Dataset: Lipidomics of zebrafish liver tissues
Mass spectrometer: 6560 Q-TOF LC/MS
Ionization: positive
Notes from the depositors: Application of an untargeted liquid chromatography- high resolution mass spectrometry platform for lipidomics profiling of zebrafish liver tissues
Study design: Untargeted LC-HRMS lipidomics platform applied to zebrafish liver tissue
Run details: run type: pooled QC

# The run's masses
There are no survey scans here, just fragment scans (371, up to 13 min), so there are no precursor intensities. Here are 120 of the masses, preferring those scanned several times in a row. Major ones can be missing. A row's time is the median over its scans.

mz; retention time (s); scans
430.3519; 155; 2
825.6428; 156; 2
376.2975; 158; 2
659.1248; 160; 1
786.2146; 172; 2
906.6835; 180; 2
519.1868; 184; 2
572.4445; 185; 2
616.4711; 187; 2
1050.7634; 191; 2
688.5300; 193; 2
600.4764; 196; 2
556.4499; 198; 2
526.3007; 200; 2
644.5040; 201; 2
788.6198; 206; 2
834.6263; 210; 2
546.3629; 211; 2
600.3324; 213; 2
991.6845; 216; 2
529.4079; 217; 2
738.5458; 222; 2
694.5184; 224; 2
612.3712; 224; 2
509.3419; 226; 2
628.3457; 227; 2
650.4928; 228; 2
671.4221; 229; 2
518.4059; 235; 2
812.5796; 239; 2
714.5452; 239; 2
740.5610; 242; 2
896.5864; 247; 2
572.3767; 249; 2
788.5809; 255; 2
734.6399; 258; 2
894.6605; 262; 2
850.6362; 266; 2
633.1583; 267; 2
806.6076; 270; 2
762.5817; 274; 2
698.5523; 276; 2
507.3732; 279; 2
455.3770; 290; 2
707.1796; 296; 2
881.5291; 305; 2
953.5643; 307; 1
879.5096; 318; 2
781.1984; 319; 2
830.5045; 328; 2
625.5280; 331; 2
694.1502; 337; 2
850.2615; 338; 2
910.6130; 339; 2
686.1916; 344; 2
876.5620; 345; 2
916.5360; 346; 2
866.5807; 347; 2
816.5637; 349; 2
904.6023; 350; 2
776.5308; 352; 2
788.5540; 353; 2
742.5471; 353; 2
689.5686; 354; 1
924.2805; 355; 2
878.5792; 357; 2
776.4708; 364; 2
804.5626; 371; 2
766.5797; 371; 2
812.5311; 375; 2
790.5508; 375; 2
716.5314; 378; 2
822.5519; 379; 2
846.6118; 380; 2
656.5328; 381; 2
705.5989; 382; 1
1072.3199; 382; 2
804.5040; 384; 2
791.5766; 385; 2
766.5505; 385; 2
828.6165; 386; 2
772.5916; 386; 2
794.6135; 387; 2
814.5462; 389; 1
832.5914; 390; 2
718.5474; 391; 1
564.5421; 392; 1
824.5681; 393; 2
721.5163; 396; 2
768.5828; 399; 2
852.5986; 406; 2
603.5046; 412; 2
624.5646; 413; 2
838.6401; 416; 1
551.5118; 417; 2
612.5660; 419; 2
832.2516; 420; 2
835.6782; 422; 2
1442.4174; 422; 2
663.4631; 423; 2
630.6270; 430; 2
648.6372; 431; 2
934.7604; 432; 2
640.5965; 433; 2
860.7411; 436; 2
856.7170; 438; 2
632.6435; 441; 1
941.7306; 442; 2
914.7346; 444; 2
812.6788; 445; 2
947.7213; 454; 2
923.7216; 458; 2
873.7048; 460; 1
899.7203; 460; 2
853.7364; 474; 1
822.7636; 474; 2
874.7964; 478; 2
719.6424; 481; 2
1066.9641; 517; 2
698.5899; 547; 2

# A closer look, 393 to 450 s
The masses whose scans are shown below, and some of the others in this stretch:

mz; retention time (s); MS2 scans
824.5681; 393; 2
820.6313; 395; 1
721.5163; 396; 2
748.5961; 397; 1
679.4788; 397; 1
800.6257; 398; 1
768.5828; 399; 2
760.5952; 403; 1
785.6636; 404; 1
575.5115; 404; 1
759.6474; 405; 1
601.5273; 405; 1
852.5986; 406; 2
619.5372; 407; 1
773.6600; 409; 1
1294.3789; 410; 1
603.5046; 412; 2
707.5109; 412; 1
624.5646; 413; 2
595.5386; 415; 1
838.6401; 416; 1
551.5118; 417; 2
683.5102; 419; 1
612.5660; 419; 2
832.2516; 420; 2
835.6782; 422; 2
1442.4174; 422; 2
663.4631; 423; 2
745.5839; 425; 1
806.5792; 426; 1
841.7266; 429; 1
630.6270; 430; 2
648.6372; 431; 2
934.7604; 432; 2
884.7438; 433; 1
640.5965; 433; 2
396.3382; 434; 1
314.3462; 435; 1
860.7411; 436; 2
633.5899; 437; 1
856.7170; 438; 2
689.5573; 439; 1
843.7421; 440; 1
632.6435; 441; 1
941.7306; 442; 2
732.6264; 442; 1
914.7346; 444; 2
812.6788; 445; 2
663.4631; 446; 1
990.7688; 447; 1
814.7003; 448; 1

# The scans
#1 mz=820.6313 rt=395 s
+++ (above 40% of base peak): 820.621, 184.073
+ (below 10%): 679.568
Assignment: C48H87NO7P+; most likely C48H86NO7P as [M+H]+. No structure assigned. Estimated probability 0.84. Likely class: Glycerophospholipids.
Peaks: 184.073 = C5H15NO4P+; 679.568 = C45H75O4+; 820.621 = precursor

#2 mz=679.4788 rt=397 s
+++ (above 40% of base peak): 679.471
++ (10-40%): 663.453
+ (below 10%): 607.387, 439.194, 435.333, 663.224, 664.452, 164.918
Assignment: Ion formula probably C47H59N4+. Estimated probability 0.55.
Chance of each structure for C47H58N4 [M+H]+: CC=C(CC)c1c2ccc([nH]2)c(C(CC)CC)c2nc(c(C(CC)CC)c3nc(c(C(CC)CC)c4cc(Cc5ccccc5)c1[nH]4)C=C3)C=C2: 0.39; none of these: 0.61
Peaks: 439.194 = C30H23N4+; 607.387 = C43H49N3+•; 663.453 = C47H57N3+•; 679.471 = precursor

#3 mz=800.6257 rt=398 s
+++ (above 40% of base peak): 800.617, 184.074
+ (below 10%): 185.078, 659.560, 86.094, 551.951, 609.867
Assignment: Composition C45H87NO8P+; not identified further. Estimated probability 1.00. Likely class: Glycerophospholipids.
Peaks: 184.074 = C5H15NO4P+; 659.560 = C42H75O5+; 800.617 = precursor

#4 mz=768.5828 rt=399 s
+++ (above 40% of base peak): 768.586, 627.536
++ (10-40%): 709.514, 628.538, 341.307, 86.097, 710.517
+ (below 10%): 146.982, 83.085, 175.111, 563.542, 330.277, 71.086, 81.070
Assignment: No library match. No formula scored well. By mass alone: 86.097 C5H12N+, 83.085 C6H11+, 71.086 C5H11+.

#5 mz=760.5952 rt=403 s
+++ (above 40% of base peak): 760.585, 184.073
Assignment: Ion formula probably C42H83NO8P+. This ion alone may not settle the call. Estimated probability 0.62.
Peaks: 184.073 = C5H15NO4P+; 760.585 = precursor

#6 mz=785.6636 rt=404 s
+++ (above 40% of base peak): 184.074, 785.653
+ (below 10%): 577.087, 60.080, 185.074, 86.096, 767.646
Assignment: SM 40:2;O2, C45H89N2O6P, [M+H]+; sphingomyelin by its class-specific fragments.
Peaks: 60.080 = C3H10N+; 184.074 = C5H15NO4P+; 785.653 = precursor

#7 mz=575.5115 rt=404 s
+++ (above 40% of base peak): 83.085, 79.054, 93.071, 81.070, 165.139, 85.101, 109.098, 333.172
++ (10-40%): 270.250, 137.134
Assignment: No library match. No formula scored well. By mass alone: 165.139 C10H17N2+, 85.101 C6H13+, 83.085 C6H11+, 81.070 C6H9+, 79.054 C6H7+.

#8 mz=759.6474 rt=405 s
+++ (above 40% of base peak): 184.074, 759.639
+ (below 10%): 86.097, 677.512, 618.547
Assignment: sphingomyelin; SM 38:1;O2; C43H87N2O6P; [M+H]+.
Peaks: 86.097 = C5H12N+; 184.074 = C5H15NO4P+; 759.639 = precursor

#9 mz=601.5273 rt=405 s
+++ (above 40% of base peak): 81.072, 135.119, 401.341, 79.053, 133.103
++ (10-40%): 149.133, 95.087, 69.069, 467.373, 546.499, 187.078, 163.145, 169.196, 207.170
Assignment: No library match. No formula scored well. By mass alone: 169.196 C12H25+, 69.069 C5H9+.

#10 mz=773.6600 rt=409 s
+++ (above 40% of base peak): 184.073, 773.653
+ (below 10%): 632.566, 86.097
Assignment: SM 39:1;O2, C44H89N2O6P, [M+H]+; sphingomyelin by its class-specific fragments. Only the total of carbons and double bonds is known.
Peaks: 86.097 = C5H12N+; 184.073 = C5H15NO4P+; 773.653 = precursor

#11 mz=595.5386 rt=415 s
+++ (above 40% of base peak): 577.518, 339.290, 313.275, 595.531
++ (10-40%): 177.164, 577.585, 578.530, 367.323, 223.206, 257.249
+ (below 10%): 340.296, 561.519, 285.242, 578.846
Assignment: Ion formula probably C37H71O5+.
Peaks: 177.164 = C13H21+; 223.206 = C15H27O+; 285.242 = C17H33O3+; 313.275 = C19H37O3+; 339.290 = C21H39O3+; 577.518 = C37H69O4+; 595.531 = precursor

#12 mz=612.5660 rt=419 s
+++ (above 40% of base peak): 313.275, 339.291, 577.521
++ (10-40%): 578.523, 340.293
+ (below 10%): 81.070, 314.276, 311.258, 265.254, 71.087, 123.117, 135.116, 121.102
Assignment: C37H74NO5+; most likely C37H70O5 as [M+NH4]+. No structure assigned. Estimated probability 0.99. Likely class: Glycerolipids.
Peaks: 71.087 = C5H11+; 81.070 = C6H9+; 265.254 = C18H33O+; 311.258 = C19H35O3+; 313.275 = C19H37O3+; 339.291 = C21H39O3+; 577.521 = C37H69O4+

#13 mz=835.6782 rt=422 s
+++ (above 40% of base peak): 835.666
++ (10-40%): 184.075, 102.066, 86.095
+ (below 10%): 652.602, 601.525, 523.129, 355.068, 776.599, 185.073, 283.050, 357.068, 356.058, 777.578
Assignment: Ion formula probably C47H93N2NaO6P+. This ion alone may not settle the call. Estimated probability 0.60.
Peaks: 184.075 = C12H10NO+; 601.525 = C36H70N2NaO3+; 835.666 = precursor

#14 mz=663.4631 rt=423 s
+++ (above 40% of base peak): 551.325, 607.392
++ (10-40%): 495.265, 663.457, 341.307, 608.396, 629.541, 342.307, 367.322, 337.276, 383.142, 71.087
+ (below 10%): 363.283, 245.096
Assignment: Ion formula probably C42H64O4P+. Estimated probability 0.74.
Chance of each structure for C42H63O4P [M+H]+: Tris(2,4-di-tert-butylphenyl)phosphate, CC(C)(C)c1ccc(OP(=O)(Oc2ccc(C(C)(C)C)cc2C(C)(C)C)Oc2ccc(C(C)(C)C)cc2C(C)(C)C)c(C(C)(C)C)c1: 0.13; none of these: 0.87
Peaks: 245.096 = C18H13O+; 383.142 = C22H24O4P+; 495.265 = C30H40O4P+; 551.325 = C34H48O4P+; 607.392 = C38H56O4P+; 608.396 = C38H57O4P+•; 663.457 = precursor

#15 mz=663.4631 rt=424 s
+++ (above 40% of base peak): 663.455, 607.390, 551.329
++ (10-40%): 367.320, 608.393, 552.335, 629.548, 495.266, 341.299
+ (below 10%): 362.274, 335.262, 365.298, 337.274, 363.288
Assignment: Likely Tris(2,4-di-tert-butylphenyl)phosphate, CC(C)(C)c1ccc(OP(=O)(Oc2ccc(C(C)(C)C)cc2C(C)(C)C)Oc2ccc(C(C)(C)C)cc2C(C)(C)C)c(C(C)(C)C)c1 or a close isomer (C42H63O4P, [M+H]+). Estimated probability 0.78. Likely class: Organic phosphoric acids and derivatives.
Chance of each structure for C42H63O4P [M+H]+: Tris(2,4-di-tert-butylphenyl)phosphate, CC(C)(C)c1ccc(OP(=O)(Oc2ccc(C(C)(C)C)cc2C(C)(C)C)Oc2ccc(C(C)(C)C)cc2C(C)(C)C)c(C(C)(C)C)c1: 0.41; none of these: 0.59
Peaks: 495.266 = C30H40O4P+; 551.329 = C34H48O4P+; 607.390 = C38H56O4P+; 663.455 = precursor

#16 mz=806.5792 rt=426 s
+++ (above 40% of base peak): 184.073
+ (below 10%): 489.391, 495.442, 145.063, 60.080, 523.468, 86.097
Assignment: [M+H]+ of PC 38:6, C46H80NO8P (rule-based lipid annotation). Sum composition; the individual chains are not resolved.
Peaks: 60.080 = C3H10N+; 184.073 = C5H15NO4P+; 489.391 = C31H53O4+; 495.442 = C31H59O4+

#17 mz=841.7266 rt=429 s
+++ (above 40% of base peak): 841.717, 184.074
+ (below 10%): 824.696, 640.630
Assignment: Level 3: SM 44:2;O2 | C49H97N2O6P | [M+H]+.
Peaks: 184.074 = C5H15NO4P+; 841.717 = precursor

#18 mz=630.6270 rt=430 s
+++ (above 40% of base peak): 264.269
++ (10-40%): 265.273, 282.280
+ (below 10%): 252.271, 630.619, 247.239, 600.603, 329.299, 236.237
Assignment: [M+H-H2O]+ of Cer 18:1;O2/24:1, C42H81NO3 (rule-based lipid annotation).
Peaks: 264.269 = C18H34N+; 282.280 = C18H36NO+; 630.619 = precursor

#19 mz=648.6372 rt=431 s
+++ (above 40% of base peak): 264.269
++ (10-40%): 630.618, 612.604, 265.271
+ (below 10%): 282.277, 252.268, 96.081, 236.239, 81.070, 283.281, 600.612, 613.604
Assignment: Appears at about the same time as scan 18, and together they fit one molecule, C42H81NO3, as [M+H-H2O]+ there and [M+H]+ here. Fragments are those of a ceramide. Mass fits Cer 18:1;O2/24:1, C42H81NO3, as [M+H]+.
Peaks: 81.070 = C6H9+; 96.081 = C6H10N+; 236.239 = C16H30N+; 252.268 = C17H34N+; 264.269 = C18H34N+; 282.277 = C18H36NO+; 612.604 = C42H78NO+; 630.618 = C42H80NO2+

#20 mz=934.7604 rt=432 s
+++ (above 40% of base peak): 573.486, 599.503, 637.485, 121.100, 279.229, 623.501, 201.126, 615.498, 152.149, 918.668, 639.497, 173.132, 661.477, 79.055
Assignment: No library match. No formula scored well. By mass alone: 173.132 C13H17+, 79.055 C6H7+.

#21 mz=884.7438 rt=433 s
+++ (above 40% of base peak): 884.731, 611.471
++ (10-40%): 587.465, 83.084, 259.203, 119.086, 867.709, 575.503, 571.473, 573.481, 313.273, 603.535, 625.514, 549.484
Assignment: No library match. No formula scored well. Losses from the precursor: NH3 to 867.709. By mass alone: 119.086 C9H11+, 83.084 C6H11+.

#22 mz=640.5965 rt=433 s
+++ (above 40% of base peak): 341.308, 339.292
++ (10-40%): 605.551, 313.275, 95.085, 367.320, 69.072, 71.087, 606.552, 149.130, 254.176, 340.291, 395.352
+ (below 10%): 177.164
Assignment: Composition C39H78NO5+; not identified further. Estimated probability 1.00. Likely class: Glycerolipids.
Peaks: 95.085 = C7H11+; 177.164 = C13H21+; 254.176 = C14H24NO3+; 313.275 = C19H37O3+; 339.292 = C24H37N+•; 341.308 = C24H39N+•; 367.320 = C23H43O3+; 395.352 = C25H47O3+; 605.551 = C39H73O4+

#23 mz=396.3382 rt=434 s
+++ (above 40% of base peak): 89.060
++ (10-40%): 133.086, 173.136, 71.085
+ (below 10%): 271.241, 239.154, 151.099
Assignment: C20H46NO6+; most likely C20H42O6 as [M+NH4]+. No structure assigned. Estimated probability 0.94. Likely class: Organooxygen compounds.
Chance of each structure for C20H42O6 [M+NH4]+: 2-[2-[2-[2-(2-decoxyethoxy)ethoxy]ethoxy]ethoxy]ethanol, CCCCCCCCCCOCCOCCOCCOCCOCCO: 0.14; CCCCCCCCC(C)OCCOCCOCCOCCOCCO: 0.13; CCCCCCC(C)CCOCCOCCOCCOCCOCCO: 0.04; CCCCCCCC(CC)OCCOCCOCCOCCOCCO: 0.03; none of these: 0.66
Peaks: 71.085 = C5H11+; 89.060 = C4H9O2+; 133.086 = C6H13O3+

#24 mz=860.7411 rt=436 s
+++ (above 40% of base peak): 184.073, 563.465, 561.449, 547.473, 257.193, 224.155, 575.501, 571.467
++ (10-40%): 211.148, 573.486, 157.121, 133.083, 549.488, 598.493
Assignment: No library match. No formula scored well.

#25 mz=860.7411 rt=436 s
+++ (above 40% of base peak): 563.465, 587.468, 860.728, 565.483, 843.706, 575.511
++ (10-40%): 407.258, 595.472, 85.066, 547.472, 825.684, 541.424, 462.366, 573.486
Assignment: Ion formula probably C53H98NO7+. Estimated probability 0.74.
Peaks: 407.258 = C27H35O3+; 547.472 = C35H63O4+; 563.465 = C35H63O5+; 565.483 = C35H65O5+; 573.486 = C37H65O4+; 587.468 = C37H63O5+; 843.706 = C53H95O7+; 860.728 = precursor

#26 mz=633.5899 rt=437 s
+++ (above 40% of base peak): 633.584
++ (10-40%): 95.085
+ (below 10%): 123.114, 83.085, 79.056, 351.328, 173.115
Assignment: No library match. No formula scored well. By mass alone: 95.085 C7H11+, 83.085 C6H11+.

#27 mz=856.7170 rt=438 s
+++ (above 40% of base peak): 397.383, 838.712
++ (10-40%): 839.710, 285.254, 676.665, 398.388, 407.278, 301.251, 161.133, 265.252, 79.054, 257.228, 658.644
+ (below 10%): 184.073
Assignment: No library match. No formula scored well. By mass alone: 161.133 C12H17+, 79.054 C6H7+.

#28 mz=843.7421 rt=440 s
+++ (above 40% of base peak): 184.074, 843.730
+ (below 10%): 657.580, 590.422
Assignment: sphingomyelin; SM 44:1;O2; C49H99N2O6P; [M+H]+.
Peaks: 184.074 = C5H15NO4P+; 843.730 = precursor

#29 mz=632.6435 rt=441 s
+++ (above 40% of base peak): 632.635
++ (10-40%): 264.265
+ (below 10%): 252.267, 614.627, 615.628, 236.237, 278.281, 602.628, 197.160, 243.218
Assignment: Composition C42H82NO2+; not identified further.

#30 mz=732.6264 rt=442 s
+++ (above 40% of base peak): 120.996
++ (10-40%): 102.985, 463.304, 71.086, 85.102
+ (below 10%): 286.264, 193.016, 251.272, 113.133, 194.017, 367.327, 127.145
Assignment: Ion formula probably C42H86NO6S+. Estimated probability 0.68.
Chance of each structure for C42H82O6S [M+NH4]+: octadecyl 3-(3-octadecoxy-3-oxopropyl)sulfonylpropanoate, CCCCCCCCCCCCCCCCCCOC(=O)CCS(=O)(=O)CCC(=O)OCCCCCCCCCCCCCCCCCC: 0.23; none of these: 0.77
Peaks: 71.086 = C5H11+; 85.102 = C6H13+; 102.985 = C3H3O2S+; 113.133 = C8H17+; 120.996 = C3H5O3S+; 193.016 = C6H9O5S+; 251.272 = C18H35+

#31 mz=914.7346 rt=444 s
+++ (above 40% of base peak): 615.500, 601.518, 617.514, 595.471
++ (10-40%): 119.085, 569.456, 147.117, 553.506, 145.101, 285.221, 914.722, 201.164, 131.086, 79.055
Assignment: Ion formula probably C59H96NO6+. Estimated probability 0.74. Likely class: Glycerolipids.
Peaks: 79.055 = C6H7+; 119.085 = C9H11+; 131.086 = C10H11+; 145.101 = C11H13+; 147.117 = C11H15+; 201.164 = C15H21+; 285.221 = C20H29O+; 569.456 = C37H61O4+; 595.471 = C39H63O4+; 601.518 = C39H69O4+; 615.500 = C39H67O5+; 617.514 = C39H69O5+; 914.722 = precursor

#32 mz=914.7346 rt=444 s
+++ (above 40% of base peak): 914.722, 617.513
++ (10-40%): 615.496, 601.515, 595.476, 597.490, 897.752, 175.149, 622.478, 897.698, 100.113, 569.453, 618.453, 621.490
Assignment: Ion formula probably C59H96NO6+. Estimated probability 0.74. Likely class: Glycerolipids.
Peaks: 175.149 = C13H19+; 569.453 = C37H61O4+; 601.515 = C39H69O4+; 615.496 = C39H67O5+; 617.513 = C39H69O5+; 618.453 = C40H60NO4+; 622.478 = C44H62O2+•; 897.698 = C59H93O6+; 914.722 = precursor

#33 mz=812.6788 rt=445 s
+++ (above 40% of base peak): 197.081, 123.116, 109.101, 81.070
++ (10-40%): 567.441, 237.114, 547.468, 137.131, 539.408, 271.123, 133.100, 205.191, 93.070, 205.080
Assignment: Ion formula probably C51H90NO6+. Estimated probability 0.74. Likely class: Glycerolipids.
Peaks: 81.070 = C6H9+; 93.070 = C7H9+; 109.101 = C8H13+; 123.116 = C9H15+; 133.100 = C10H13+; 197.081 = C10H13O4+; 237.114 = C16H15NO+•; 539.408 = C35H55O4+; 547.468 = C35H63O4+; 567.441 = C37H59O4+

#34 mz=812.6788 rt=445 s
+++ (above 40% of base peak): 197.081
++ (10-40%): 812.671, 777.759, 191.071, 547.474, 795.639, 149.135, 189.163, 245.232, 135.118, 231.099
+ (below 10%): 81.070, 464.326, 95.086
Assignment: Ion formula probably C51H90NO6+.
Peaks: 81.070 = C6H9+; 95.086 = C7H11+; 189.163 = C14H21+; 191.071 = C11H11O3+; 197.081 = C10H13O4+; 812.671 = precursor

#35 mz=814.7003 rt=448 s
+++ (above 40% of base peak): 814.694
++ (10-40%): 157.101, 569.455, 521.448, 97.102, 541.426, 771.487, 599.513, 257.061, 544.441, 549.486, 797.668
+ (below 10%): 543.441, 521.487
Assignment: Composition C51H92NO6+; not identified further. Estimated probability 1.00. Likely class: Glycerolipids.
Peaks: 97.102 = C7H13+; 157.101 = C12H13+; 541.426 = C35H57O4+; 543.441 = C35H59O4+; 549.486 = C35H65O4+; 569.455 = C37H61O4+; 797.668 = C51H89O6+; 814.694 = precursor

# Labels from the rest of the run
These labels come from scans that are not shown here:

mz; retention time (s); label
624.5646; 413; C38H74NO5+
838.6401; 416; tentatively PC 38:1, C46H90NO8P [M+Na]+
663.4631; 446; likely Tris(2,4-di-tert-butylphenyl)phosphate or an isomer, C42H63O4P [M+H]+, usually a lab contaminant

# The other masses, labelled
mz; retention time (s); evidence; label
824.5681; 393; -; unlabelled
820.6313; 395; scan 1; probably C48H86NO7P [M+H]+
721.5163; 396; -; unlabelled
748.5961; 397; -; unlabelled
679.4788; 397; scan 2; tentatively C47H59N4+
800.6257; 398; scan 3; C45H87NO8P+
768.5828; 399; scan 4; unlabelled
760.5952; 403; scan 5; tentatively C42H83NO8P+
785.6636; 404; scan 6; SM 40:2;O2, C45H89N2O6P [M+H]+
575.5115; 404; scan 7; unlabelled
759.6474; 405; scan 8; SM 38:1;O2, C43H87N2O6P [M+H]+
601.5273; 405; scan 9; unlabelled
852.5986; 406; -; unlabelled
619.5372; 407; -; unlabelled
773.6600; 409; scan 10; SM 39:1;O2, C44H89N2O6P [M+H]+
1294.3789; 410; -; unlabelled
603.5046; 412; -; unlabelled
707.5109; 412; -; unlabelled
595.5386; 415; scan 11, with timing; probably [M+H]+ of the molecule that gives 612.5660 (C37H70O5)
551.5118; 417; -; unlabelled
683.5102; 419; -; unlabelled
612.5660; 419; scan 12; probably C37H70O5 [M+NH4]+
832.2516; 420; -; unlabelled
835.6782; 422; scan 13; tentatively C47H93N2NaO6P+
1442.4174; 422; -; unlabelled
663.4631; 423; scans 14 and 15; likely Tris(2,4-di-tert-butylphenyl)phosphate or an isomer, C42H63O4P [M+H]+, usually a lab contaminant
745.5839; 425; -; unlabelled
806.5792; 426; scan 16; PC 38:6, C46H80NO8P [M+H]+
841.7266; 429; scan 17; SM 44:2;O2, C49H97N2O6P [M+H]+
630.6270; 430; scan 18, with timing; probably [M+H-H2O]+ of the molecule that gives 648.6372 (Cer 18:1;O2/24:1)
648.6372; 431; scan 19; Cer 18:1;O2/24:1, C42H81NO3 [M+H]+
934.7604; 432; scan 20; unlabelled
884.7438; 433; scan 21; unlabelled
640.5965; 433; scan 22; C39H78NO5+
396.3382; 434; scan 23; probably C20H42O6 [M+NH4]+
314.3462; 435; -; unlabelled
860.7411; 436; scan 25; tentatively C53H98NO7+
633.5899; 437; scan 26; unlabelled
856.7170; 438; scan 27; unlabelled
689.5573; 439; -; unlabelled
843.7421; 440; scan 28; SM 44:1;O2, C49H99N2O6P [M+H]+
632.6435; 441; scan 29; probably C42H82NO2+
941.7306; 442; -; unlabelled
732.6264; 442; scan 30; tentatively C42H86NO6S+
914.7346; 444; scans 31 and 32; tentatively C59H96NO6+
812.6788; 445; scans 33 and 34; tentatively C51H90NO6+
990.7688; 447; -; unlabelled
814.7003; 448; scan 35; C51H92NO6+

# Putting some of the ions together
- At 419 s, 2 masses probably come from one molecule, C37H70O5: 612.5660 [M+NH4]+ and 595.5386 [M+H]+.
- At 431 s, 2 masses probably come from one molecule, Cer 18:1;O2/24:1 (C42H81NO3): 648.6372 [M+H]+ and 630.6270 [M+H-H2O]+.